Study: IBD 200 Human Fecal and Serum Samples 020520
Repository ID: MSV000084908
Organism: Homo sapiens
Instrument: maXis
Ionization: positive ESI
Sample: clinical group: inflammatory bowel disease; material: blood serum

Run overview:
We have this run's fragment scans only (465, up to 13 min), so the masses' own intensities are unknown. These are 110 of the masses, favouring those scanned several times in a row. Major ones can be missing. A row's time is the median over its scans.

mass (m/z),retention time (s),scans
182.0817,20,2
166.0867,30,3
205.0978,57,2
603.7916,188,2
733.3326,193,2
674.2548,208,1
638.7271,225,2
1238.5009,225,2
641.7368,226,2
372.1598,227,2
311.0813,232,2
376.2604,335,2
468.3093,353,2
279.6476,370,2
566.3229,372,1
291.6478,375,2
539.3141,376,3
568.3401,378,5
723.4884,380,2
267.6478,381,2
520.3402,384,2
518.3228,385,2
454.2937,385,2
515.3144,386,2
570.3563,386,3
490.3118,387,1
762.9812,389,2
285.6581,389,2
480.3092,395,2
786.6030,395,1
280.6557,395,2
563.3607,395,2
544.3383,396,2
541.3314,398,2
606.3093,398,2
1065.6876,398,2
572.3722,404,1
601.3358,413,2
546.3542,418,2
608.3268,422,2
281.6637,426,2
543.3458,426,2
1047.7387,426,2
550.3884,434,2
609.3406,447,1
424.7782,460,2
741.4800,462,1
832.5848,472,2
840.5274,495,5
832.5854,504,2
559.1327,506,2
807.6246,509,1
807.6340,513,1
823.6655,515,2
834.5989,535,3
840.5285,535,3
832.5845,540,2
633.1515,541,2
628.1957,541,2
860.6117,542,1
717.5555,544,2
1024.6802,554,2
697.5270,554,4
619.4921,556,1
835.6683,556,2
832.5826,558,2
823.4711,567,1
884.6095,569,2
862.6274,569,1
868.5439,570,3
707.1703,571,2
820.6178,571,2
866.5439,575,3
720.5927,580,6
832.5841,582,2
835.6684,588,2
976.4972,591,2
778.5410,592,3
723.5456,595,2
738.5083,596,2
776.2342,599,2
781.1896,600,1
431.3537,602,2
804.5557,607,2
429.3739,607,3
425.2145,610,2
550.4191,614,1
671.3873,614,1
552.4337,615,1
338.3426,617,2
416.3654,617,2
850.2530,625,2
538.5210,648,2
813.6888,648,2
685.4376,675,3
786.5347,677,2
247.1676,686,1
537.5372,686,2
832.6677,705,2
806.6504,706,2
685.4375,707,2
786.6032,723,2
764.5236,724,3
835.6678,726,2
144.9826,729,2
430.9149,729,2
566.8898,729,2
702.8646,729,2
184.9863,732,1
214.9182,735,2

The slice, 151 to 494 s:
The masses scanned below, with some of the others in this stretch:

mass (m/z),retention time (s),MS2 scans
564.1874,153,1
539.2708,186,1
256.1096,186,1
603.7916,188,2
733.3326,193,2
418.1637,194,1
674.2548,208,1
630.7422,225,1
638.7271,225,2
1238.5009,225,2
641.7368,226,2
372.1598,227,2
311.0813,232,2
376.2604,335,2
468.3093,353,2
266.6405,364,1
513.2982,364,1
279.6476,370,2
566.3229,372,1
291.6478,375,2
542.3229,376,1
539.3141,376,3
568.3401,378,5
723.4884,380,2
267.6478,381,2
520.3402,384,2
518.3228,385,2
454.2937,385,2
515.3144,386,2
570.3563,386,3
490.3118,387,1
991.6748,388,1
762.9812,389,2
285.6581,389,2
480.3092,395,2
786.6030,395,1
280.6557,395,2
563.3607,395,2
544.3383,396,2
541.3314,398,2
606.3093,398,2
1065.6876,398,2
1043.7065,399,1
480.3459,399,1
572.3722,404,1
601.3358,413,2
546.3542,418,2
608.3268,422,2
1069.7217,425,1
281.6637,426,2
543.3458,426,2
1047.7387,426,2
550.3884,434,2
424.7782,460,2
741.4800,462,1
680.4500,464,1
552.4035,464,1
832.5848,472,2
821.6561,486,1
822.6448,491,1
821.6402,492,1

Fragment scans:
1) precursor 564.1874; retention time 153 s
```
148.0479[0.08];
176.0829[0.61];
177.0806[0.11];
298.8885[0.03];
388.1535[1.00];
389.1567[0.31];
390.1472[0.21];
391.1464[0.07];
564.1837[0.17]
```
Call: Likely formula C25H30ClN5O8 ([M+H]+, ion C25H31ClN5O8+).
Assigned peaks:
- 176.0829 = C9H10N3O+
- 388.1535 = C18H27ClNO6+ (C7H4N4O2 lost)
- 564.1837 = C25H31ClN5O8+ precursor
Chance of each structure for C25H30ClN5O8 [M+H]+:
- 21% O=C(O)C1OC(Oc2ccc(N3CCN(CCCn4nc5ccccn5c4=O)CC3)cc2Cl)C(O)C(O)C1O (in silico)
- 79% something else

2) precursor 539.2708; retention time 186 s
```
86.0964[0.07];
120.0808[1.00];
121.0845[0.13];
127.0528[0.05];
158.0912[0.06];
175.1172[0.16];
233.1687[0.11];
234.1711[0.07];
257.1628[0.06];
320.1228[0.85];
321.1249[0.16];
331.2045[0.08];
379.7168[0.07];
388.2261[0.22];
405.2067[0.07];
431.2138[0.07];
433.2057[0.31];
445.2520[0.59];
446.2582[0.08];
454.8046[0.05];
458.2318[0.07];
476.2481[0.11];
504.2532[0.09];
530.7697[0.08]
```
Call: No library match. No formula scored well. By mass alone: 120.0808 C8H10N+, 86.0964 C5H12N+. Commonly read as 120.0808 (phenylalanine immonium), though other structures fit.

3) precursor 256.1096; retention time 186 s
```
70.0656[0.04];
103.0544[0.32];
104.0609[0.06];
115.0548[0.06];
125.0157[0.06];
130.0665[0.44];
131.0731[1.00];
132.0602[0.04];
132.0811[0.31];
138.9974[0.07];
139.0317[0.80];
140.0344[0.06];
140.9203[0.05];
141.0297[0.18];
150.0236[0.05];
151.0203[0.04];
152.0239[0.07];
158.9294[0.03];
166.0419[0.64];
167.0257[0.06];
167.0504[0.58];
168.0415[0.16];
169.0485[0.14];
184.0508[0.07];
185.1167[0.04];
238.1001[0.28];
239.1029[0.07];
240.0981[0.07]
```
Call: Tentative: Radafaxine (C13H18ClNO2, [M+H]+), C1OC(O)(c2cccc(Cl)c2)C(C)NC1(C)C, or a close isomer.
Assigned peaks:
- 70.0656 = C4H8N+ (C9H11ClO2 lost)
- 103.0544 = C8H7+ (C5H12ClNO2 lost)
- 115.0548 = C9H7+
- 125.0157 = C7H6Cl+ (C6H13NO2 lost)
- 130.0665 = C9H8N+
- 131.0731 = C9H9N+•
- 132.0811 = C9H10N+ (C4H9ClO2 lost)
- 139.0317 = C8H8Cl+ (C5H11NO2 lost)
- 166.0419 = C9H9ClN+ (C4H10O2 lost)
- 167.0257 = C9H8ClO+ (C4H11NO lost)
- 167.0504 = C9H10ClN+•
- 238.1001 = C13H17ClNO+ (H2O lost)

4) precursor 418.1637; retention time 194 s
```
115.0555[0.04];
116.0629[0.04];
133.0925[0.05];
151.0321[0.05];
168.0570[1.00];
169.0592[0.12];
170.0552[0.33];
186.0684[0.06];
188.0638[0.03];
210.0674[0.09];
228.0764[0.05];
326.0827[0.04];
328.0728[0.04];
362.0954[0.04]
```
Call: The ion is C19H29ClNO7+. Likely class: Organooxygen compounds.
Assigned peaks:
- 151.0321 = C9H8Cl+
- 168.0570 = C12H8O+•
- 186.0684 = C9H13ClNO+

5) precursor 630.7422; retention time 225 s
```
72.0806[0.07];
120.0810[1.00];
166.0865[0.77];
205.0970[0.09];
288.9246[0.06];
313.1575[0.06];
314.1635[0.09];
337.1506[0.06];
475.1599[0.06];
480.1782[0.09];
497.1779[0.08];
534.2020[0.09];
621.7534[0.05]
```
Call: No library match. No formula scored well. By mass alone: 120.0810 C8H10N+, 72.0806 C4H10N+. Commonly read as 120.0810 (phenylalanine immonium), though other structures fit.

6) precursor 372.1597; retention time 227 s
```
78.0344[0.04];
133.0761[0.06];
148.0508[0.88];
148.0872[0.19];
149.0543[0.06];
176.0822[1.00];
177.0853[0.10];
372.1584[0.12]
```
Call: C19H22ClN5O, seen as [M+H]+. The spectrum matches Trazodone, O=c1n(CCCN2CCN(c3cccc(Cl)c3)CC2)nc2ccccn12 (MSI level 2).
Assigned peaks:
- 78.0344 = C5H4N+
- 133.0761 = C8H9N2+
- 148.0508 = C7H6N3O+
- 148.0872 = C8H10N3+
- 176.0822 = C9H10N3O+ (C10H13ClN2 lost)
- 372.1584 = C19H23ClN5O+ precursor

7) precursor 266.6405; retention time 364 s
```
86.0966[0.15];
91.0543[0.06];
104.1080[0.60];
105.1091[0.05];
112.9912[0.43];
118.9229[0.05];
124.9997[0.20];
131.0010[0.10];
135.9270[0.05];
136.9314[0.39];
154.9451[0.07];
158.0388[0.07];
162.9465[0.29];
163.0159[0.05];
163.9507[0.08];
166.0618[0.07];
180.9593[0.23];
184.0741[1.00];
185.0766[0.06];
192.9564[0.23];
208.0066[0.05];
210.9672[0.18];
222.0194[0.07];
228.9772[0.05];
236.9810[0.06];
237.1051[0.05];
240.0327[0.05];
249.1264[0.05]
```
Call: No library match. No formula scored well.

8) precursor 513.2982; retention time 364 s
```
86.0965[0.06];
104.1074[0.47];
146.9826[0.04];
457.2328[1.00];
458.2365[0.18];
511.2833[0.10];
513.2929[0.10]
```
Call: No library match. No formula scored well. By mass alone: 104.1074 C5H14NO+, 86.0965 C5H12N+. Commonly read as 104.1074 (choline), though other structures fit.

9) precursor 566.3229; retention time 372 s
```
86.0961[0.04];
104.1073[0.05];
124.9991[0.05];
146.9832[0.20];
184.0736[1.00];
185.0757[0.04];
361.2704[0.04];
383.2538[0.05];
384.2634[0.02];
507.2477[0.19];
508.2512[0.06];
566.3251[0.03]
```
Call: The ion is C28H50NNaO7P+. Likely class: Glycerophospholipids. This ion alone may not settle the call.
Assigned peaks:
- 104.1073 = C5H14NO+
- 146.9832 = C2H5NaO4P+
- 566.3251 = C28H50NNaO7P+ precursor

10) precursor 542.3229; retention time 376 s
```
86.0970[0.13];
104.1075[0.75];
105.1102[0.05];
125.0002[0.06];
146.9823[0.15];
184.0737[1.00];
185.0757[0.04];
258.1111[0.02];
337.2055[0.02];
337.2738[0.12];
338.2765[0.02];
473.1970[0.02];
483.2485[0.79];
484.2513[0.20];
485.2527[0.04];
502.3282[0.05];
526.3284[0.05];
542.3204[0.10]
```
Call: The ion is C26H50NNaO7P+.
Assigned peaks:
- 86.0970 = C5H12N+
- 104.1075 = C5H14NO+
- 146.9823 = C2H5NaO4P+
- 337.2738 = C21H37O3+
- 483.2485 = C23H41NaO7P+ (C3H9N lost)
- 542.3204 = C26H50NNaO7P+ precursor

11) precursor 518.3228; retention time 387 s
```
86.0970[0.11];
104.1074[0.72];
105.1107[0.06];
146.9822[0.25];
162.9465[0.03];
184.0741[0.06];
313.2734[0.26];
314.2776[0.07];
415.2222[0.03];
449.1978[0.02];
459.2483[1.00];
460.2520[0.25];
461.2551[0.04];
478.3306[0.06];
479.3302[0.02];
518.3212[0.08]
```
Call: Lipid LPC 16:0 (C24H50NO7P, [M+Na]+), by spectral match.
Assigned peaks:
- 86.0970 = C5H12N+
- 104.1074 = C5H14NO+
- 146.9822 = C2H5NaO4P+
- 415.2222 = C19H37NaO6P+ (C5H13NO lost)
- 459.2483 = C21H41NaO7P+ (C3H9N lost)
- 518.3212 = C24H50NNaO7P+ precursor

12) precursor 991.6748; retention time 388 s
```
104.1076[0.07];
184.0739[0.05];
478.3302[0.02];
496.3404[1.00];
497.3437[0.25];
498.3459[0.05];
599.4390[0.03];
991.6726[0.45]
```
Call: Appears at about the same time as scan 11, and together they fit one molecule, C24H50NO7P, as [M+Na]+ there and [2M+H]+ here. That would make the ion C48H101N2O14P2+.
Assigned peaks:
- 104.1076 = C5H14NO+
- 496.3404 = C24H51NO7P+
- 991.6726 = C48H101N2O14P2+ precursor

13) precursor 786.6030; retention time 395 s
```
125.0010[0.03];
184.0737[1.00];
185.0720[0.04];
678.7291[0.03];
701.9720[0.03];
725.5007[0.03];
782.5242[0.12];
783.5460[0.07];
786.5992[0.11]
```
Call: PC 36:2, C44H84NO8P, [M+H]+; phosphatidylcholine by its class-specific fragments.

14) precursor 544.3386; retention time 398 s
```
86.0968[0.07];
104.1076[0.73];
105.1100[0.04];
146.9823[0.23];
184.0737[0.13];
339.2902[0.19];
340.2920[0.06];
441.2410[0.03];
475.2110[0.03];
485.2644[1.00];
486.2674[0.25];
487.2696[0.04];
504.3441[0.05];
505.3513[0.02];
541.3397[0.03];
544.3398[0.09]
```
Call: C26H52NO7P, [M+Na]+: LPC 18:1 or an isomer (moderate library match).
Assigned peaks:
- 86.0968 = C5H12N+
- 104.1076 = C5H14NO+
- 146.9823 = C2H5NaO4P+
- 339.2902 = C21H39O3+
- 485.2644 = C23H43NaO7P+ (C3H9N lost)
- 544.3398 = C26H52NNaO7P+ precursor

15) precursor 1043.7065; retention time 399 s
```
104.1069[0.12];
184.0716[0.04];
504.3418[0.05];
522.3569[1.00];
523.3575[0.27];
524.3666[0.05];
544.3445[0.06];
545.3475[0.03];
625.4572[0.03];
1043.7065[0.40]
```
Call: Elutes with scan 14, and together they fit one molecule, C26H52NO7P, as [M+Na]+ there and [2M+H]+ here. That would make the ion C52H105N2O14P2+.

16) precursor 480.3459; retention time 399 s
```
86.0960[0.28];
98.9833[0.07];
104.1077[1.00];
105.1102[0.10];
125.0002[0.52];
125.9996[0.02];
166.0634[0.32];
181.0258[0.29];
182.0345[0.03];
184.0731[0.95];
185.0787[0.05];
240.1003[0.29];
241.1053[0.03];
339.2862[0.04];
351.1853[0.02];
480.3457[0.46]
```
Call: Likely formula C24H50NO6P ([M+H]+, ion C24H51NO6P+).
Assigned peaks:
- 86.0960 = C5H12N+
- 104.1077 = C5H14NO+
- 125.0002 = C2H6O4P+
- 166.0634 = C5H13NO3P+
- 181.0258 = C5H10O5P+
- 240.1003 = C8H19NO5P+
- 480.3457 = C24H51NO6P+ precursor

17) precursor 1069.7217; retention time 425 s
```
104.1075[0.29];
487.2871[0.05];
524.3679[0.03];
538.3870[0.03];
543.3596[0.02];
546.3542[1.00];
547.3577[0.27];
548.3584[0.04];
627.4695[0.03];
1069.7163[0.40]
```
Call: The ion is C52H108N2NaO14P2+. Some main peaks are unassigned, so the spectrum may be mixed.

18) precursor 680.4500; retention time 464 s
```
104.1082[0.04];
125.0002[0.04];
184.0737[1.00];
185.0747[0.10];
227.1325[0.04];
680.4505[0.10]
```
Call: The ion is C34H67NO10P+.
Assigned peaks:
- 104.1082 = C5H14NO+
- 125.0002 = C2H6O4P+
- 680.4505 = C34H67NO10P+ precursor

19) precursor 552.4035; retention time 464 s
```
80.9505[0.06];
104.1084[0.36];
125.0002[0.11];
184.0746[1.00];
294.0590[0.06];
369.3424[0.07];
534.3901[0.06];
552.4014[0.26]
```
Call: LPC 20:0, C28H58NO7P, [M+H]+; lysophosphatidylcholine by its class-specific fragments.
Assigned peaks:
- 104.1084 = C5H14NO+
- 125.0002 = C2H6O4P+
- 552.4014 = C28H59NO7P+ precursor

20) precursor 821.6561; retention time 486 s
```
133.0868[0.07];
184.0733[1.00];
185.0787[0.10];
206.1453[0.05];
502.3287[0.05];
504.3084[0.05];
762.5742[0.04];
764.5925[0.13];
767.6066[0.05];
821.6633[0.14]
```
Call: Likely formula C48H89N2O6P ([M+H]+, ion C48H90N2O6P+).
Assigned peaks:
- 767.6066 = C44H84N2O6P+ (C4H6 lost)
- 821.6633 = C48H90N2O6P+ precursor

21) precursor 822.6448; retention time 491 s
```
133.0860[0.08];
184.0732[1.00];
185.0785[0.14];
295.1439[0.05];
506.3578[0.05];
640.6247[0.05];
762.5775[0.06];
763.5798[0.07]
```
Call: Tentatively the lipid PC 36:1;O (C44H86NO9P, [M+NH4]+). The selected precursor is its M+1 isotope peak.

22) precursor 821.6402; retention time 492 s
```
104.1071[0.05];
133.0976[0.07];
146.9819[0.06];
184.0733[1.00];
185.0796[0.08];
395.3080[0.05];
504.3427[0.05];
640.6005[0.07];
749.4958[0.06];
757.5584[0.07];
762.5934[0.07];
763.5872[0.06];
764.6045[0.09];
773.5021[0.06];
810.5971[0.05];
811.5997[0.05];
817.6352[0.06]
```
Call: Probably PC 36:1;O, C44H86NO9P, as [M+NH4]+.
Assigned peaks:
- 104.1071 = C5H14NO+
- 133.0976 = C5H13N2O2+
- 763.5872 = C42H84O9P+ (C2H6N2 lost)

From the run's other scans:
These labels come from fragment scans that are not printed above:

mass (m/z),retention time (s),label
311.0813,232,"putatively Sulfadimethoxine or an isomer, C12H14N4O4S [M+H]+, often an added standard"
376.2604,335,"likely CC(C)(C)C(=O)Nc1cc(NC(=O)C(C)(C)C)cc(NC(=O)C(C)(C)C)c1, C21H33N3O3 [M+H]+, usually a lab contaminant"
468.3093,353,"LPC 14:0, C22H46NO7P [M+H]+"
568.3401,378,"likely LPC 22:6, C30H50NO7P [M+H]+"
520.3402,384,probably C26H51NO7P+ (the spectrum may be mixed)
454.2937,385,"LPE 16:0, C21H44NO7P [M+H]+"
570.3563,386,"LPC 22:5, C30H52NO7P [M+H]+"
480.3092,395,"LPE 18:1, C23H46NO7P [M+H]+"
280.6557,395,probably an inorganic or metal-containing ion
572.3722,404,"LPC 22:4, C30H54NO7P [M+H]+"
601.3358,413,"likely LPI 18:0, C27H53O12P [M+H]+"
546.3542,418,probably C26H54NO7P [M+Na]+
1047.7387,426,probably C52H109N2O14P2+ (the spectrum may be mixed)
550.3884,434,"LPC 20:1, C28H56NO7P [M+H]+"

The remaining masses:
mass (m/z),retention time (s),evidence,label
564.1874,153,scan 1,probably C25H30ClN5O8 [M+H]+
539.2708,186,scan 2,no label
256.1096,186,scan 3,"tentatively Radafaxine or an isomer, C13H18ClNO2 [M+H]+"
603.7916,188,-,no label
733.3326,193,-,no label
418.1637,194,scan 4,C19H29ClNO7+
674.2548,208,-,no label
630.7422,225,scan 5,no label
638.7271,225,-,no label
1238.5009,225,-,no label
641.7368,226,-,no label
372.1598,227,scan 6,"putatively Trazodone, C19H22ClN5O [M+H]+"
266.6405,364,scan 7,no label
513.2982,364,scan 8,no label
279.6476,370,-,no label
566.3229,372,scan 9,probably C28H50NNaO7P+
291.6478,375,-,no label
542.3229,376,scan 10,C26H50NNaO7P+
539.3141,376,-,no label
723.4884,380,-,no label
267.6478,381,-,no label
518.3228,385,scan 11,"putatively LPC 16:0, C24H50NO7P [M+Na]+"
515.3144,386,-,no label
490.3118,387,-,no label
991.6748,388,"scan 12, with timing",probably [2M+H]+ of the molecule that gives 518.3228 (putatively LPC 16:0)
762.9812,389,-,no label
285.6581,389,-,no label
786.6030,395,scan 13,"PC 36:2, C44H84NO8P [M+H]+"
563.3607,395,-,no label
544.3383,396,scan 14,"tentatively LPC 18:1 or an isomer, C26H52NO7P [M+Na]+"
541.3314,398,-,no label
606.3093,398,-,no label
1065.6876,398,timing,probably [2M+Na]+ of the molecule that gives 544.3383 (tentatively LPC 18:1 or an isomer)
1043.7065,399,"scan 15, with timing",probably [2M+H]+ of the molecule that gives 544.3383 (tentatively LPC 18:1 or an isomer)
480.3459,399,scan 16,probably C24H50NO6P [M+H]+
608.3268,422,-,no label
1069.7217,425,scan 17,probably C52H108N2NaO14P2+ (the spectrum may be mixed)
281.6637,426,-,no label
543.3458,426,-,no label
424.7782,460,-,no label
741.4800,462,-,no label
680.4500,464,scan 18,C34H67NO10P+
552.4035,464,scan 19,"LPC 20:0, C28H58NO7P [M+H]+"
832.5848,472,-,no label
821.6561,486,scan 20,probably C48H89N2O6P [M+H]+
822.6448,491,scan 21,perhaps an isotope peak of C44H90N2O9P+
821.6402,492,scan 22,"likely PC 36:1;O, C44H86NO9P [M+NH4]+"

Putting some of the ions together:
- At 385 s, 2 masses probably come from one molecule, putatively LPC 16:0 (C24H50NO7P): 518.3228 [M+Na]+ and 991.6748 [2M+H]+.
- At 396 s, 3 masses probably come from one molecule, tentatively LPC 18:1 or an isomer (C26H52NO7P): 544.3383 [M+Na]+, 1043.7065 [2M+H]+ and 1065.6876 [2M+Na]+.